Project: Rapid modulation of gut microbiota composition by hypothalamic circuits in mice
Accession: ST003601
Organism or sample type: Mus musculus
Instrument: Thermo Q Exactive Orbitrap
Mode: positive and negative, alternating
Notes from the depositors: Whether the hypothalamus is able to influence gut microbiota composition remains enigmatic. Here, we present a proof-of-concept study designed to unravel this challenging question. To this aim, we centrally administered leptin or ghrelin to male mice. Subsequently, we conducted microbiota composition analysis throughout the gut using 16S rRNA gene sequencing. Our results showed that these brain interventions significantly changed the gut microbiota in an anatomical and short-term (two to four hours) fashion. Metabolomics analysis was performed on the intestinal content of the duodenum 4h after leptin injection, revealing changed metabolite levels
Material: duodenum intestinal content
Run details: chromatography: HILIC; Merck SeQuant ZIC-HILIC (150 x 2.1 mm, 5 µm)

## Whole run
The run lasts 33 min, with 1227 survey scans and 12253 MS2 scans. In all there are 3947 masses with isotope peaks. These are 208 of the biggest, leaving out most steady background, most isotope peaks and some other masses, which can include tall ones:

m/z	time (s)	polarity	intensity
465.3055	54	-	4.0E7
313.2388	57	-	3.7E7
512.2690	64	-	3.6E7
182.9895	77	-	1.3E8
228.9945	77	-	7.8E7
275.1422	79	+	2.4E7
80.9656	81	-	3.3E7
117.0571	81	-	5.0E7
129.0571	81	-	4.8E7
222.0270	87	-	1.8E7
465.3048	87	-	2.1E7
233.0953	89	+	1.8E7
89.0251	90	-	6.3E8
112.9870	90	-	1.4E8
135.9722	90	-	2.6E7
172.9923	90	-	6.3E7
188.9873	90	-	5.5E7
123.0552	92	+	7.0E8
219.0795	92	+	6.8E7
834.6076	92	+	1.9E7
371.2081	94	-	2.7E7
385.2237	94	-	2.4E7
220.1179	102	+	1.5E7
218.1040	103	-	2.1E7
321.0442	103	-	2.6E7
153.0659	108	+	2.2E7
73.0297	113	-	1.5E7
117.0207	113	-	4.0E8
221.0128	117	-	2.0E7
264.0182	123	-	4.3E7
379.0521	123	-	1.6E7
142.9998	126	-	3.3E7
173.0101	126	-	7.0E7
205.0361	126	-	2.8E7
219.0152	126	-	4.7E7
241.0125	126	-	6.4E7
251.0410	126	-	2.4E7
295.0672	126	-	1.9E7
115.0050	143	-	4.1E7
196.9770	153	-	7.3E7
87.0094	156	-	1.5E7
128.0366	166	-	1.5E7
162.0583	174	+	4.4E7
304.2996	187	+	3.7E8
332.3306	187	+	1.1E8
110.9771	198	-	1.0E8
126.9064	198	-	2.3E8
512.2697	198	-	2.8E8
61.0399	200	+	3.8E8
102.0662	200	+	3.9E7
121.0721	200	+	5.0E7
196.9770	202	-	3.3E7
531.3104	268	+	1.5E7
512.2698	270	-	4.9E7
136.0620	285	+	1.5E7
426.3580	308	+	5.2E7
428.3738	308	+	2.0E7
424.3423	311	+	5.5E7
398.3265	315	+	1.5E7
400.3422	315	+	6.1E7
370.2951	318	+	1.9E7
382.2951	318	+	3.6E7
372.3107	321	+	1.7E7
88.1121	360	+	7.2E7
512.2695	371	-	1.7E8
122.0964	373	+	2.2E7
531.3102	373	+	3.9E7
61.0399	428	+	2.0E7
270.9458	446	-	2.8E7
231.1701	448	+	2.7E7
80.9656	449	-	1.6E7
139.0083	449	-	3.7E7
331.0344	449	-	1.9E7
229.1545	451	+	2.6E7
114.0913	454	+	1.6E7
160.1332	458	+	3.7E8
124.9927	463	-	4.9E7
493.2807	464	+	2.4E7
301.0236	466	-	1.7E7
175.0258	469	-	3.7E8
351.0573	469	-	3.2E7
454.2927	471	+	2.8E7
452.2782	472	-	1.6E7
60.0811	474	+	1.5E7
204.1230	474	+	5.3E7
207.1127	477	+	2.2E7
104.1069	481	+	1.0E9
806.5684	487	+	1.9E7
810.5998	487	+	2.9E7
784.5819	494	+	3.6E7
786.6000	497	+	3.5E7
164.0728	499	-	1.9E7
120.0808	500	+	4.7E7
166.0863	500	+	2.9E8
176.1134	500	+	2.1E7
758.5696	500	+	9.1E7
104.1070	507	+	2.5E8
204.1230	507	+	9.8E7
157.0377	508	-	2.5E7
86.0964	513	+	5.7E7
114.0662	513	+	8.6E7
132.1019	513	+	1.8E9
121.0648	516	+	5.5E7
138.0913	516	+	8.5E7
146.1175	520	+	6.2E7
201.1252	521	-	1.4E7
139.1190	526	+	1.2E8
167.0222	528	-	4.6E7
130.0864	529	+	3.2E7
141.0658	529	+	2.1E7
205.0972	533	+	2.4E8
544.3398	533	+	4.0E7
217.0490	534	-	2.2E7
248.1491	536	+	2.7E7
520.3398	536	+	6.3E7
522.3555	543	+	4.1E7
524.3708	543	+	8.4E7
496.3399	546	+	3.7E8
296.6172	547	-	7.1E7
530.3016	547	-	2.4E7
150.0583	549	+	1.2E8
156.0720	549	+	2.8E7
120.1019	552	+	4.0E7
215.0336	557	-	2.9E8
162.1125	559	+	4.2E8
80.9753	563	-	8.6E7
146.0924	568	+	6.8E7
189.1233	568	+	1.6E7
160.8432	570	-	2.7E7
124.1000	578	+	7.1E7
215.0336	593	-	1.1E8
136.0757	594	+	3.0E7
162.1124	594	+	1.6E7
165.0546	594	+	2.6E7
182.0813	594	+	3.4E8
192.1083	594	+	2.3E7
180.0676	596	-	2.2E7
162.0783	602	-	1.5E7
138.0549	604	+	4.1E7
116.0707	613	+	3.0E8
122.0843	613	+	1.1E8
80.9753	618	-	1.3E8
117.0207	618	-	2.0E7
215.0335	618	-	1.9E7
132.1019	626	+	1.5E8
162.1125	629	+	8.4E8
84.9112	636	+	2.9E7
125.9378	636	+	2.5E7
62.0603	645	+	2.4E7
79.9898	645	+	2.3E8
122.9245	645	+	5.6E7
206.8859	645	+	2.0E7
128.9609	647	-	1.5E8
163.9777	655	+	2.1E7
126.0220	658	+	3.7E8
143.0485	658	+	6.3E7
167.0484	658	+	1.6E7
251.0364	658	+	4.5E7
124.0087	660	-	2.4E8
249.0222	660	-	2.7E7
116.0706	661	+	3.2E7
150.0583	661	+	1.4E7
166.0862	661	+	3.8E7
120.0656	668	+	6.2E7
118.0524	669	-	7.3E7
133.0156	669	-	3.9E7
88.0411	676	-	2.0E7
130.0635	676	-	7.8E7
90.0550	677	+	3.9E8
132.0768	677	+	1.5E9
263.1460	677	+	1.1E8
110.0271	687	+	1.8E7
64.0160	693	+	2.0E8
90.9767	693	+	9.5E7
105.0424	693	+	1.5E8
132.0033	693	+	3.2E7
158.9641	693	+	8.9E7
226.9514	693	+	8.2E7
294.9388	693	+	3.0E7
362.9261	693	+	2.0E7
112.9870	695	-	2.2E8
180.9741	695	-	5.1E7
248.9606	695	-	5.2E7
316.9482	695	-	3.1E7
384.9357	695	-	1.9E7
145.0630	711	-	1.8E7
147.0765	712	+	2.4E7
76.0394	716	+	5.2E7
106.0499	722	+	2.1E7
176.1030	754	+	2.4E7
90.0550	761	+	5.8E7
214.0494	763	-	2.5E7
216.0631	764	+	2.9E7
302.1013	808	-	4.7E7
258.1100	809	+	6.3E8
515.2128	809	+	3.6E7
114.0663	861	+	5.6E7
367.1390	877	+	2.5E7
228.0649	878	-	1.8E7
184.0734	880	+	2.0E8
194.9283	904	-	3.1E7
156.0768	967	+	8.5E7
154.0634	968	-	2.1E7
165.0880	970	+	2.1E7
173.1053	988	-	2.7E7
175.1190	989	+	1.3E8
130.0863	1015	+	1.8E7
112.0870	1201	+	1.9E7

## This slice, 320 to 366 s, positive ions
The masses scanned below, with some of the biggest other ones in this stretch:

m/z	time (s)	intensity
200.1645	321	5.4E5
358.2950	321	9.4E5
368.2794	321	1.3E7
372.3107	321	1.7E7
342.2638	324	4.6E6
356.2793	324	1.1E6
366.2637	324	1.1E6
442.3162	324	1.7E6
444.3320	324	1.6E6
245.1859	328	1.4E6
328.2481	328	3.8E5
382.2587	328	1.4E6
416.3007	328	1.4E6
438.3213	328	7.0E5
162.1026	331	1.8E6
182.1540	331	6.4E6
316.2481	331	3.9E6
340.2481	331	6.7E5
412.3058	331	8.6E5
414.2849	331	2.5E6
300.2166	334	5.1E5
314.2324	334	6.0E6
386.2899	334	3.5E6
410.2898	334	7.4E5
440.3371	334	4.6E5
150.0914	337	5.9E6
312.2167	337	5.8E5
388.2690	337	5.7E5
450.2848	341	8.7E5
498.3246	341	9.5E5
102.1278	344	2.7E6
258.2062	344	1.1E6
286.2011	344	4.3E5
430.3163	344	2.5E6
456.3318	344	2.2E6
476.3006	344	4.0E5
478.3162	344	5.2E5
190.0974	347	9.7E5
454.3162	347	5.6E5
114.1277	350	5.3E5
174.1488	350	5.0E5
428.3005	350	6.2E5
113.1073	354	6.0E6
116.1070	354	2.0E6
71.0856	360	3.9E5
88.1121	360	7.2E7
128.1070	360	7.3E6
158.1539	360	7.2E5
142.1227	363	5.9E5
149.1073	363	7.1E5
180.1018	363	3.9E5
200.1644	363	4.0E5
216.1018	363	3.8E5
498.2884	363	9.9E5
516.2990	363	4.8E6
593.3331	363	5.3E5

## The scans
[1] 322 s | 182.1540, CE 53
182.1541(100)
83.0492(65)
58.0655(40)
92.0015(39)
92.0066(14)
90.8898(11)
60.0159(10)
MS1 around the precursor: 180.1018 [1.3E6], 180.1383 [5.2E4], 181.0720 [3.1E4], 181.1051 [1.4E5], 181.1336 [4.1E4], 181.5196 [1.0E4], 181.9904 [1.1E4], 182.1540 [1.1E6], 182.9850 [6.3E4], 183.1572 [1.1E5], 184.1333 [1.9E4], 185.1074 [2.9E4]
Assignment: Ion formula C11H20NO+; adduct and structure open.
Peak formulas, by exact mass: 58.0655 = C3H8N+ loss of C8H12O | 83.0492 = C5H7O+ loss of C6H13N | 182.1541 = precursor

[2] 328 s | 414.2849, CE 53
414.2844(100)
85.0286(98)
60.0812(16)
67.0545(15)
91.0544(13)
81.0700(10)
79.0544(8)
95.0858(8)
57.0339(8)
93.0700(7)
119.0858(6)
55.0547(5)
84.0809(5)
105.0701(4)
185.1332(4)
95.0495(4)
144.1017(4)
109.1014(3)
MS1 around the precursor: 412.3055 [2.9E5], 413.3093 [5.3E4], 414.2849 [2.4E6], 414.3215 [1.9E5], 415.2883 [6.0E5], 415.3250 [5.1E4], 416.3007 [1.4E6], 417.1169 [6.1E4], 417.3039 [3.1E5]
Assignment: Level 3: CAR 15:2;O2 | C22H39NO6 | [M+H]+. The places of the oxygens and of any double bond are not determined.
Peak formulas, by exact mass: 55.0547 = C4H7+ | 57.0339 = C3H5O+ | 60.0812 = C3H10N+ | 67.0545 = C5H7+ | 79.0544 = C6H7+ | 81.0700 = C6H9+ | 84.0809 = C5H10N+ | 85.0286 = C4H5O2+ | 91.0544 = C7H7+ | 93.0700 = C7H9+ | 95.0495 = C6H7O+ | 95.0858 = C7H11+ | 105.0701 = C8H9+ | 119.0858 = C9H11+ | 185.1332 = C14H17+ | 414.2844 = precursor

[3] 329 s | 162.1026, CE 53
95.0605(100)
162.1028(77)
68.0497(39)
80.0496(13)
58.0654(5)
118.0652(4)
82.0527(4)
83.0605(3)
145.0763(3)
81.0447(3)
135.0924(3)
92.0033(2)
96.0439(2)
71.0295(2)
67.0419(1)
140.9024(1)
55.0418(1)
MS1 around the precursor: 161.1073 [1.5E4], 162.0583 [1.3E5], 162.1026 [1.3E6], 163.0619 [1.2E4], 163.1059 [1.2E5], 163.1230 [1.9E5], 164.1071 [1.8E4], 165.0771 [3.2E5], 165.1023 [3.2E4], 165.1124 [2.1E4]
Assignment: Ion C9H12N3+, likely [M+H]+ of C9H11N3; structure open.
Peak formulas, by exact mass: 58.0654 = C3H8N+ loss of C6H4N2 | 68.0497 = C4H6N+ loss of C5H6N2 | 80.0496 = C5H6N+ loss of C4H6N2 | 95.0605 = C5H7N2+ loss of C4H5N | 118.0652 = C8H8N+ loss of CH4N2 | 162.1028 = precursor
Ranked candidates for C9H11N3 [M+H]+: 5-(2-pyrrol-1-ylethyl)-1H-imidazole, c1ccn(CCc2cnc[nH]2)c1, p=0.45 | not listed, p=0.55

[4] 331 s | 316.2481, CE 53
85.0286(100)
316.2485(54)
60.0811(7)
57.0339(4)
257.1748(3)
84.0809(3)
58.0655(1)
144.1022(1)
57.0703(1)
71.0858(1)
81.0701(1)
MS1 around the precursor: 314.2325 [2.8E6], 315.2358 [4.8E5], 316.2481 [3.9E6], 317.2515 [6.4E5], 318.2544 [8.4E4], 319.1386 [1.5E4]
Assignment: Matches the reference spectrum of CAR 10:0: C17H33NO4, ion [M+H]+.
Peak formulas, by exact mass: 57.0339 = C3H5O+ | 57.0703 = C4H9+ | 60.0811 = C3H10N+ | 71.0858 = C5H11+ | 81.0701 = C6H9+ | 84.0809 = C5H10N+ | 85.0286 = C4H5O2+ | 144.1022 = C7H14NO2+ loss of C10H20O2 | 316.2485 = precursor

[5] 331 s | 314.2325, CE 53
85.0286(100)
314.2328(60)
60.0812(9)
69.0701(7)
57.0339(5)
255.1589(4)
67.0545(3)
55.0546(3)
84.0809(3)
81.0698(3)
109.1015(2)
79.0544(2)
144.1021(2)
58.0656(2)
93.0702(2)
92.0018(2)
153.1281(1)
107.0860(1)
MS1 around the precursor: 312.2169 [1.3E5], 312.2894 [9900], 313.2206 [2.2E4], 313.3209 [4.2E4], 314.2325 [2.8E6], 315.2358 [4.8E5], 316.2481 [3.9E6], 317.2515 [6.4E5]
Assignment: [M+H]+ of CAR 10:1, C17H31NO4 (rule-based lipid annotation). Double-bond position and branching are not determined.
Peak formulas, by exact mass: 57.0339 = C3H5O+ | 60.0812 = C3H10N+ | 69.0701 = C5H9+ | 85.0286 = C4H5O2+ | 314.2328 = precursor

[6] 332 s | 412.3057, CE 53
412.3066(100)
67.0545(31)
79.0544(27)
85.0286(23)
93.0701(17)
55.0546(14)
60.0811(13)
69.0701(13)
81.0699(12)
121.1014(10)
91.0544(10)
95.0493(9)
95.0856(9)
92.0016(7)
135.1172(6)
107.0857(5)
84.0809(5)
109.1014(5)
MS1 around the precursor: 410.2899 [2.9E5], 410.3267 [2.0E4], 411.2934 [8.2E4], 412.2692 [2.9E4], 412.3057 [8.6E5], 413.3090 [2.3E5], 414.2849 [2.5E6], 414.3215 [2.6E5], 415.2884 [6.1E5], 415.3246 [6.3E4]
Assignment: [M+H]+ of CAR 16:2;O, C23H41NO5 (rule-based lipid annotation).
Peak formulas, by exact mass: 55.0546 = C4H7+ | 60.0811 = C3H10N+ | 67.0545 = C5H7+ | 69.0701 = C5H9+ | 79.0544 = C6H7+ | 81.0699 = C6H9+ | 84.0809 = C5H10N+ | 85.0286 = C4H5O2+ | 91.0544 = C7H7+ | 93.0701 = C7H9+ | 95.0493 = C6H7O+ | 95.0856 = C7H11+ | 107.0857 = C8H11+ | 109.1014 = C8H13+ | 121.1014 = C9H13+ | 135.1172 = C10H15+ | 412.3066 = precursor

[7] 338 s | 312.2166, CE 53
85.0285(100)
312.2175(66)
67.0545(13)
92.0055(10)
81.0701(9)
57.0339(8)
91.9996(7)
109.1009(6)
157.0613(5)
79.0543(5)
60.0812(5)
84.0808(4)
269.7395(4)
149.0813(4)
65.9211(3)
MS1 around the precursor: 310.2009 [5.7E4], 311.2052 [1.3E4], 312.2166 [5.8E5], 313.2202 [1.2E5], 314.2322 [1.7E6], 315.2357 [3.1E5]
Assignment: Ion formula C17H30NO4+; adduct and structure open.
Peak formulas, by exact mass: 57.0339 = C3H5O+ | 60.0812 = C3H10N+ | 67.0545 = C5H7+ | 79.0543 = C6H7+ | 81.0701 = C6H9+ | 84.0808 = C5H10N+ | 85.0285 = C4H5O2+ | 109.1009 = C8H13+ | 149.0813 = C6H13O4+ loss of C11H17N | 312.2175 = precursor

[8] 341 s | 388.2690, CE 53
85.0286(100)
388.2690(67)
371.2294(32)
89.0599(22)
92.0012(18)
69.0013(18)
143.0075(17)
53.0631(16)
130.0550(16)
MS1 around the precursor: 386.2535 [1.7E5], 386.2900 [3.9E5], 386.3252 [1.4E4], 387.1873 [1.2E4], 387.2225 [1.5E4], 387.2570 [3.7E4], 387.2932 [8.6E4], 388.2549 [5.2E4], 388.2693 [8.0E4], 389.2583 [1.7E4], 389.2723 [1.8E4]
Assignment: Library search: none. Formula: undetermined. By mass alone: 89.0599 C4H9O2+, 85.0286 C4H5O2+. Commonly read as 89.0599 (polyethylene glycol unit), though other structures fit.

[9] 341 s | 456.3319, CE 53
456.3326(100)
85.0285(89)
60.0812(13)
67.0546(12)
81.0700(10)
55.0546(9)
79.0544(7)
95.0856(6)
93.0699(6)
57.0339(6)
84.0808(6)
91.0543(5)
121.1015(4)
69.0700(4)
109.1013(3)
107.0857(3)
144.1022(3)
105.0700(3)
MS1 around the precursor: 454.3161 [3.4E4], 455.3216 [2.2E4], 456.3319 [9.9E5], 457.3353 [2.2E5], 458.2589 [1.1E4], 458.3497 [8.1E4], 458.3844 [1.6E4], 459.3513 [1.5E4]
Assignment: [M+H]+ of CAR 18:2;O2, C25H45NO6 (rule-based lipid annotation).
Peak formulas, by exact mass: 55.0546 = C4H7+ | 57.0339 = C3H5O+ | 60.0812 = C3H10N+ | 67.0546 = C5H7+ | 69.0700 = C5H9+ | 79.0544 = C6H7+ | 81.0700 = C6H9+ | 84.0808 = C5H10N+ | 85.0285 = C4H5O2+ | 91.0543 = C7H7+ | 93.0699 = C7H9+ | 95.0856 = C7H11+ | 121.1015 = C9H13+ | 456.3326 = precursor

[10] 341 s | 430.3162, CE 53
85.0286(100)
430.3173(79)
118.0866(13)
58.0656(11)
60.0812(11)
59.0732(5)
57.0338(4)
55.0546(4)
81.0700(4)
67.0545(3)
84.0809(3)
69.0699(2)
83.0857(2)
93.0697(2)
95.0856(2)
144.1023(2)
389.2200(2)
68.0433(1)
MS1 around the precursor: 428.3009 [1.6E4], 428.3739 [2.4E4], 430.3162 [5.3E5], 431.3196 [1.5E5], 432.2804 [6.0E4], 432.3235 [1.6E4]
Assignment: CAR 16:1;O2, C23H43NO6, [M+H]+; acylcarnitine by its class-specific fragments.
Peak formulas, by exact mass: 57.0338 = C3H5O+ | 58.0656 = C3H8N+ | 60.0812 = C3H10N+ | 85.0286 = C4H5O2+ | 118.0866 = C5H12NO2+ | 430.3173 = precursor

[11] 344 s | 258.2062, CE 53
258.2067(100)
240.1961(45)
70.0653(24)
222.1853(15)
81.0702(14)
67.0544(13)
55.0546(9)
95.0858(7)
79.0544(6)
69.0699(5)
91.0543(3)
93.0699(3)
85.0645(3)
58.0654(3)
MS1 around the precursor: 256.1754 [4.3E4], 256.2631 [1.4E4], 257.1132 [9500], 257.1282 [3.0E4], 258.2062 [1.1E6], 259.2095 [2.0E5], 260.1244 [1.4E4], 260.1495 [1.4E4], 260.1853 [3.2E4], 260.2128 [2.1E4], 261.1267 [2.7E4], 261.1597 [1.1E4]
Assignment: Ion C14H28NO3+, likely [M+H]+ of C14H27NO3; structure open.
Peak formulas, by exact mass: 55.0546 = C4H7+ | 58.0654 = C3H8N+ | 67.0544 = C5H7+ loss of C9H21NO3 | 69.0699 = C5H9+ loss of C9H19NO3 | 70.0653 = C4H8N+ loss of C10H20O3 | 79.0544 = C6H7+ | 81.0702 = C6H9+ loss of C8H19NO3 | 85.0645 = C5H9O+ loss of C9H19NO2 | 91.0543 = C7H7+ | 93.0699 = C7H9+ | 95.0858 = C7H11+ loss of C7H17NO3 | 222.1853 = C14H24NO+ loss of 2 H2O | 240.1961 = C14H26NO2+ loss of H2O | 258.2067 = precursor
Ranked candidates for C14H27NO3 [M+H]+: CC1NC(CCCCCCCC(=O)O)CCC1O, p=0.46 | not listed, p=0.54

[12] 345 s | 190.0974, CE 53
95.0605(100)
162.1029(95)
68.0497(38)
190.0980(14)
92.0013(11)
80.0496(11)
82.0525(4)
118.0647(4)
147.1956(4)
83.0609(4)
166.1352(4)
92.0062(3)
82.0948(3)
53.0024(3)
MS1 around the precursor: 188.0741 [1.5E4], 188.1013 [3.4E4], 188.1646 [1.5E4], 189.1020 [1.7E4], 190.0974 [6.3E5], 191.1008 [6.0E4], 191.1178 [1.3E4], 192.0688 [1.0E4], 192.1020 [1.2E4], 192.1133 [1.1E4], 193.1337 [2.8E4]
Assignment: Ion C10H12N3O+, likely [M+H]+ of C10H11N3O; structure open.
Peak formulas, by exact mass: 68.0497 = C4H6N+ loss of C6H6N2O | 80.0496 = C5H6N+ loss of C5H6N2O | 92.0013 = C4N2O+• | 95.0605 = C5H7N2+ loss of C5H5NO | 162.1029 = C9H12N3+ loss of CO | 190.0980 = precursor
Ranked candidates for C10H11N3O [M+H]+: O=Cc1ccn(CCc2cnc[nH]2)c1 (in silico), p=0.06 | O=Cc1cccn1CCc1cnc[nH]1 (in silico), p=0.05 | not listed, p=0.89

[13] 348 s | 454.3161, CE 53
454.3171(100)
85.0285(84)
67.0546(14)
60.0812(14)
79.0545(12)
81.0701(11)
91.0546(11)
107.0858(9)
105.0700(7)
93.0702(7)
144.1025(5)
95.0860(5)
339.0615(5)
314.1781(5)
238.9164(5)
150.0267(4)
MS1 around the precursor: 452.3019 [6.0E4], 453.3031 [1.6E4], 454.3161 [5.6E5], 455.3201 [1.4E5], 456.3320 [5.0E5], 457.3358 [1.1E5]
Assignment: Lipid: CAR 18:3;O2 (C25H43NO6, [M+H]+).
Peak formulas, by exact mass: 60.0812 = C3H10N+ | 67.0546 = C5H7+ | 79.0545 = C6H7+ | 81.0701 = C6H9+ | 85.0285 = C4H5O2+ | 91.0546 = C7H7+ | 93.0702 = C7H9+ | 95.0860 = C7H11+ | 105.0700 = C8H9+ | 107.0858 = C8H11+ | 144.1025 = C7H14NO2+ | 454.3171 = precursor

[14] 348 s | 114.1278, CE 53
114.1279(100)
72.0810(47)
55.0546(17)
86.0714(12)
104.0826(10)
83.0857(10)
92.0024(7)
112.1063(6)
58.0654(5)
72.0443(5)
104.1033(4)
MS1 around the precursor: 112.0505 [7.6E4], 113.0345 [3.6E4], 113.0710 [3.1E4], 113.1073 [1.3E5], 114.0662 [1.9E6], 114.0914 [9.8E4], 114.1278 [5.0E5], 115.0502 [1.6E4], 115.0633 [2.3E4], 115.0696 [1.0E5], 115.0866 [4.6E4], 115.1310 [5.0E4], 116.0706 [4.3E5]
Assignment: Ion formula C7H16N+; adduct and structure open.
Peak formulas, by exact mass: 55.0546 = C4H7+ loss of C3H9N | 58.0654 = C3H8N+ loss of C4H8 | 72.0810 = C4H10N+ loss of C3H6 | 83.0857 = C6H11+ loss of CH5N | 114.1279 = precursor

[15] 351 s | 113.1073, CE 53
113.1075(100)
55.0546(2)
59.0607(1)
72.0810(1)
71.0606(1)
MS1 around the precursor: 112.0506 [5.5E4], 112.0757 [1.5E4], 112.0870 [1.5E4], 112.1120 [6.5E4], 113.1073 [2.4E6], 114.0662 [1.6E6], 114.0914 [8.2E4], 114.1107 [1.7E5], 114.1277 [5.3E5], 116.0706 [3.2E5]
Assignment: Ion formula C6H13N2+; adduct and structure open.
Peak formulas, by exact mass: 55.0546 = C4H7+ loss of C2H6N2 | 59.0607 = C2H7N2+ loss of C4H6 | 71.0606 = C3H7N2+ loss of C3H6 | 72.0810 = C4H10N+ loss of C2H3N | 113.1075 = precursor

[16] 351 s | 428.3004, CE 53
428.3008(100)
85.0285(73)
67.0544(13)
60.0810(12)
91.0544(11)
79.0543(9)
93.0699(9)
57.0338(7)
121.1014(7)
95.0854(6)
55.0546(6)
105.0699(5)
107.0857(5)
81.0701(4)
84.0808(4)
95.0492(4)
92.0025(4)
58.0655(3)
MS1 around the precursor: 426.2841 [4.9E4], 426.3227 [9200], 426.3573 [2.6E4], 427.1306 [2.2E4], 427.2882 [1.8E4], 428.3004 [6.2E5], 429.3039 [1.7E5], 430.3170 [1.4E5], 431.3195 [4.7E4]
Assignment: Fragments are those of a acylcarnitine. Mass fits CAR 16:2;O2, C23H41NO6, as [M+H]+. The places of the oxygens and of any double bond are not determined.
Peak formulas, by exact mass: 55.0546 = C4H7+ | 57.0338 = C3H5O+ | 58.0655 = C3H8N+ | 60.0810 = C3H10N+ | 67.0544 = C5H7+ | 79.0543 = C6H7+ | 81.0701 = C6H9+ | 84.0808 = C5H10N+ | 85.0285 = C4H5O2+ | 91.0544 = C7H7+ | 93.0699 = C7H9+ | 95.0492 = C6H7O+ | 95.0854 = C7H11+ | 105.0699 = C8H9+ | 107.0857 = C8H11+ | 121.1014 = C9H13+ | 428.3008 = precursor

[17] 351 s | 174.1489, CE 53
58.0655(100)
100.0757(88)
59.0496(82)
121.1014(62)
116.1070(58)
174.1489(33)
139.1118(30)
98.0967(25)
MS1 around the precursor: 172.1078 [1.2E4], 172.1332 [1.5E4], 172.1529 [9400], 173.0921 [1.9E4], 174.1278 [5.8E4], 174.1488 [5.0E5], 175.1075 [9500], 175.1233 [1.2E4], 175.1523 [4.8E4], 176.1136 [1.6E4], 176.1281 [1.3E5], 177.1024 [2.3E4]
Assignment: Ion formula C9H20NO2+; adduct and structure open.
Peak formulas, by exact mass: 58.0655 = C3H8N+ loss of C6H12O2 | 59.0496 = C3H7O+ loss of C6H13NO | 98.0967 = C6H12N+ loss of C3H8O2 | 100.0757 = C5H10NO+ loss of C4H10O | 116.1070 = C6H14NO+ loss of C3H6O | 121.1014 = C9H13+ loss of 2 H2O + NH3 | 139.1118 = C9H15O+ loss of H2O + NH3 | 174.1489 = precursor

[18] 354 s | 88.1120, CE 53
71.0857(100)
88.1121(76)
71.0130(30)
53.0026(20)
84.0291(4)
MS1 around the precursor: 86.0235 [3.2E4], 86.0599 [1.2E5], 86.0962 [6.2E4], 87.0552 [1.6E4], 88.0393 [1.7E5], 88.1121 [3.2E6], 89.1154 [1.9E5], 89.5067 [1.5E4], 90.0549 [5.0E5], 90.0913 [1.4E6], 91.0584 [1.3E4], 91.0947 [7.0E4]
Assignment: Ion formula C5H14N+; adduct and structure open.
Peak formulas, by exact mass: 71.0857 = C5H11+ loss of NH3 | 88.1121 = precursor

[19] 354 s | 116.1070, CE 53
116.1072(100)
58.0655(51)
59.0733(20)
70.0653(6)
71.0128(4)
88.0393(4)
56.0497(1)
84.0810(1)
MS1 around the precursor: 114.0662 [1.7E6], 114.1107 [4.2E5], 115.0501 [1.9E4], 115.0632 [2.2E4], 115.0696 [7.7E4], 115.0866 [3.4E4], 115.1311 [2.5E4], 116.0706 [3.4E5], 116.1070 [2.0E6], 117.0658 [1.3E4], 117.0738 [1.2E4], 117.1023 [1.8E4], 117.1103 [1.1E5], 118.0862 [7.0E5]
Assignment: Ion formula C6H14NO+; adduct and structure open.
Peak formulas, by exact mass: 58.0655 = C3H8N+ loss of C3H6O | 70.0653 = C4H8N+ loss of C2H6O | 116.1072 = precursor

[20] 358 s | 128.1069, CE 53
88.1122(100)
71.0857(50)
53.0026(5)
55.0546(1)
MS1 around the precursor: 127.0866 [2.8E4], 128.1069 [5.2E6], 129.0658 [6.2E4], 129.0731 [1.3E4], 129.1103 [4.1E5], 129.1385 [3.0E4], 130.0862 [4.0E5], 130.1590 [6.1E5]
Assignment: Ion formula C7H14NO+; adduct and structure open.
Peak formulas, by exact mass: 53.0026 = C3HO+ | 71.0857 = C5H11+ loss of C2H3NO

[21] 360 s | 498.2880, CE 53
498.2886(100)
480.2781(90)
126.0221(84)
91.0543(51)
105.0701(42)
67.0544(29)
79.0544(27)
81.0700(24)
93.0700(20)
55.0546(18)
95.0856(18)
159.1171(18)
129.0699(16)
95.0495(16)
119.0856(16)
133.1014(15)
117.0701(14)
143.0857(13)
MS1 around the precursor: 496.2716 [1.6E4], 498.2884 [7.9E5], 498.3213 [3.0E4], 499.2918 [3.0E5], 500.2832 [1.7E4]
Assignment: Ion formula C26H44NO6S+; adduct and structure open. Likely class: Steroids and steroid derivatives.
Peak formulas, by exact mass: 55.0546 = C4H7+ | 67.0544 = C5H7+ | 79.0544 = C6H7+ | 81.0700 = C6H9+ | 91.0543 = C7H7+ | 93.0700 = C7H9+ | 95.0495 = C6H7O+ | 95.0856 = C7H11+ | 105.0701 = C8H9+ | 117.0701 = C9H9+ | 119.0856 = C9H11+ | 126.0221 = C2H8NO3S+ | 129.0699 = C10H9+ | 133.1014 = C10H13+ | 143.0857 = C11H11+ | 159.1171 = C12H15+ | 480.2781 = C26H42NO5S+ loss of H2O | 498.2886 = precursor

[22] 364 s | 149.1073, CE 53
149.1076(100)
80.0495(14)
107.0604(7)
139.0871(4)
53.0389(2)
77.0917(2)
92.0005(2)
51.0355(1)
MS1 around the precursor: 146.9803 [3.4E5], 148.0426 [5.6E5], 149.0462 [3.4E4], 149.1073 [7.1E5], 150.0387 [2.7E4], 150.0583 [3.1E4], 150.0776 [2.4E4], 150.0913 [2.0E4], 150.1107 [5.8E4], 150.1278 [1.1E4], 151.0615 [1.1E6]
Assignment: Ion formula C9H13N2+; adduct and structure open.
Peak formulas, by exact mass: 53.0389 = C4H5+ loss of C5H8N2 | 80.0495 = C5H6N+ loss of C4H7N | 107.0604 = C6H7N2+ loss of C3H6 | 149.1076 = precursor

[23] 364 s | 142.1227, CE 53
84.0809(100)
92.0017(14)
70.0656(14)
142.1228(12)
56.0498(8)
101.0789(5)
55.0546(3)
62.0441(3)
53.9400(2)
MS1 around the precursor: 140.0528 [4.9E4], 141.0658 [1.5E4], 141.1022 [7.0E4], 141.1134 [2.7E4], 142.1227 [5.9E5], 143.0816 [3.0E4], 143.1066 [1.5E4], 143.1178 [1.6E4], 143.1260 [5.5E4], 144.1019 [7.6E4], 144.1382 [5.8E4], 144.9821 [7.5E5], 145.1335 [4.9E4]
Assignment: Ion C8H16NO+, likely [M+H]+ of C8H15NO; structure open.
Peak formulas, by exact mass: 56.0498 = C3H6N+ loss of C5H10O | 70.0656 = C4H8N+ loss of C4H8O | 84.0809 = C5H10N+ loss of C3H6O | 142.1228 = precursor
Ranked candidates for C8H15NO [M+H]+: Pelletierine, CC(=O)CC1CCCCN1, p=0.42 | Hygrine, CC(=O)CC1CCCN1C, p=0.07 | 3-prop-2-enoxypiperidine, C=CCOC1CCCNC1, p=0.05 | not listed, p=0.46

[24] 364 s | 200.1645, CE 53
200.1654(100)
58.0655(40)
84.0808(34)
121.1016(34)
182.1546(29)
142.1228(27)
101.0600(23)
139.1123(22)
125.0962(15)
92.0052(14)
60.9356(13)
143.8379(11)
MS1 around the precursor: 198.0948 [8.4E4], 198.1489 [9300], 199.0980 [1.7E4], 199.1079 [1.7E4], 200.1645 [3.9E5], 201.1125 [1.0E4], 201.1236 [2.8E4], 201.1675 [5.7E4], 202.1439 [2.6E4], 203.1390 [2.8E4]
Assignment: Tentative composition C11H22NO2+.
Peak formulas, by exact mass: 58.0655 = C3H8N+ loss of C8H14O2 | 84.0808 = C5H10N+ loss of C6H12O2 | 101.0600 = C5H9O2+ loss of C6H13N | 121.1016 = C9H13+ | 125.0962 = C8H13O+ loss of C3H9NO | 139.1123 = C9H15O+ loss of C2H7NO | 142.1228 = C8H16NO+ loss of C3H6O | 182.1546 = C11H20NO+ loss of H2O | 200.1654 = precursor

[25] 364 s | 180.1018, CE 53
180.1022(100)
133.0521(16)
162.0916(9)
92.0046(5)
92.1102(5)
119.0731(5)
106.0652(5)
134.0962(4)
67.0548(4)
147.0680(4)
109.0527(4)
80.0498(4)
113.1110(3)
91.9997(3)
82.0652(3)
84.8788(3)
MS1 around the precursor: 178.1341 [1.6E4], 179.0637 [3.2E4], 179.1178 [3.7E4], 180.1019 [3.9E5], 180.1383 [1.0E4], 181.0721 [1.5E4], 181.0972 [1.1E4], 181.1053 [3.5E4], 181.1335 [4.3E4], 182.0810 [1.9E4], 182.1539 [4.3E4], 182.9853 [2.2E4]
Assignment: Ion C10H14NO2+, likely [M+H]+ of C10H13NO2; structure open.
Peak formulas, by exact mass: 67.0548 = C5H7+ loss of C5H7NO2 | 80.0498 = C5H6N+ loss of C5H8O2 | 82.0652 = C5H8N+ loss of C5H6O2 | 106.0652 = C7H8N+ loss of C3H6O2 | 109.0527 = C6H7NO+• | 119.0731 = C8H9N+• | 133.0521 = C8H7NO+• | 134.0962 = C9H12N+ loss of CH2O2 | 147.0680 = C9H9NO+• | 162.0916 = C10H12NO+ loss of H2O | 180.1022 = precursor

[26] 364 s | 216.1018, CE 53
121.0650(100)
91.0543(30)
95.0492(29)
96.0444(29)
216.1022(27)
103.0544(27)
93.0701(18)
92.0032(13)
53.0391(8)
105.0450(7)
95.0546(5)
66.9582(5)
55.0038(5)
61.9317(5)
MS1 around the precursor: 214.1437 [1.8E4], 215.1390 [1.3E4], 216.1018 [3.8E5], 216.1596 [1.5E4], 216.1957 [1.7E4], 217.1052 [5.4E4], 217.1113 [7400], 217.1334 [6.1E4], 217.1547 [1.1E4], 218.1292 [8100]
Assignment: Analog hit: FA 8:2;O amide of tyramine | [M+H-H2O]+ | delta -42.0470 | -C3H6. That gives C13H14NO2+. The link is tentative.
Peak formulas, by exact mass: 53.0391 = C4H5+ loss of C9H9NO2 | 91.0543 = C7H7+ loss of C6H7NO2 | 93.0701 = C7H9+ loss of C6H5NO2 | 95.0492 = C6H7O+ loss of C7H7NO | 96.0444 = C5H6NO+ loss of C8H8O | 103.0544 = C8H7+ loss of C5H7NO2 | 121.0650 = C8H9O+ loss of C5H5NO | 216.1022 = precursor

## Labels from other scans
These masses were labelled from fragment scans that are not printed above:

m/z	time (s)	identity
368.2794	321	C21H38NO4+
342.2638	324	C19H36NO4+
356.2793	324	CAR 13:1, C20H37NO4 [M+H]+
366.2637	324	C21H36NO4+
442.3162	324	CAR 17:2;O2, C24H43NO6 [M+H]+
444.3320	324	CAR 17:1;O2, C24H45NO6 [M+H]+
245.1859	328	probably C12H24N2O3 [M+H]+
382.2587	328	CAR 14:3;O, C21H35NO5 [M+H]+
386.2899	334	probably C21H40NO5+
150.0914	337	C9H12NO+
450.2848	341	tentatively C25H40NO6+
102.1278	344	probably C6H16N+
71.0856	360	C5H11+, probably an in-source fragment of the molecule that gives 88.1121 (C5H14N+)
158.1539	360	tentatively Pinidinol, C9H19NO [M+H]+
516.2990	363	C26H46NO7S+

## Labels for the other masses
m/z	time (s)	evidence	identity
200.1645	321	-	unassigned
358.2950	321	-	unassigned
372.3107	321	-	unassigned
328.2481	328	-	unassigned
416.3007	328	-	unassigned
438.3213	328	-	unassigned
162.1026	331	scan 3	probably C9H11N3 [M+H]+
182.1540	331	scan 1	C11H20NO+
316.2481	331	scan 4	putatively CAR 10:0, C17H33NO4 [M+H]+
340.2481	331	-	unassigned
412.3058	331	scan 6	CAR 16:2;O, C23H41NO5 [M+H]+
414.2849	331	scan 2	CAR 15:2;O2, C22H39NO6 [M+H]+
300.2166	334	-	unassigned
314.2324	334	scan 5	CAR 10:1, C17H31NO4 [M+H]+
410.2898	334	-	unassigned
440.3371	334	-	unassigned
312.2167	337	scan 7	C17H30NO4+
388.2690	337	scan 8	unassigned
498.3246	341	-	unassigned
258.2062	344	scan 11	probably C14H27NO3 [M+H]+
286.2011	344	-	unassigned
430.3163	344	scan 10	CAR 16:1;O2, C23H43NO6 [M+H]+
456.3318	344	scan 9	CAR 18:2;O2, C25H45NO6 [M+H]+
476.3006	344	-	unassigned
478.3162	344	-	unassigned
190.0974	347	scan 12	probably C10H11N3O [M+H]+
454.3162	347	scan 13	CAR 18:3;O2, C25H43NO6 [M+H]+
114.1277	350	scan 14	C7H16N+
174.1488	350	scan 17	C9H20NO2+
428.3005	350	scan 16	CAR 16:2;O2, C23H41NO6 [M+H]+
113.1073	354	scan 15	C6H13N2+
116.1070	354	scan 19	C6H14NO+
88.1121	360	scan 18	C5H14N+
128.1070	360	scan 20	C7H14NO+
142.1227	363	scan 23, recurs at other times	probably C8H15NO [M+H]+ (perhaps background, or a peak's tail)
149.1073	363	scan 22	C9H13N2+
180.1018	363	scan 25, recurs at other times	probably C10H13NO2 [M+H]+ (perhaps background, or a peak's tail)
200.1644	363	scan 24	tentatively C11H22NO2+
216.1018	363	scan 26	C13H14NO2+
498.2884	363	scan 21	C26H44NO6S+
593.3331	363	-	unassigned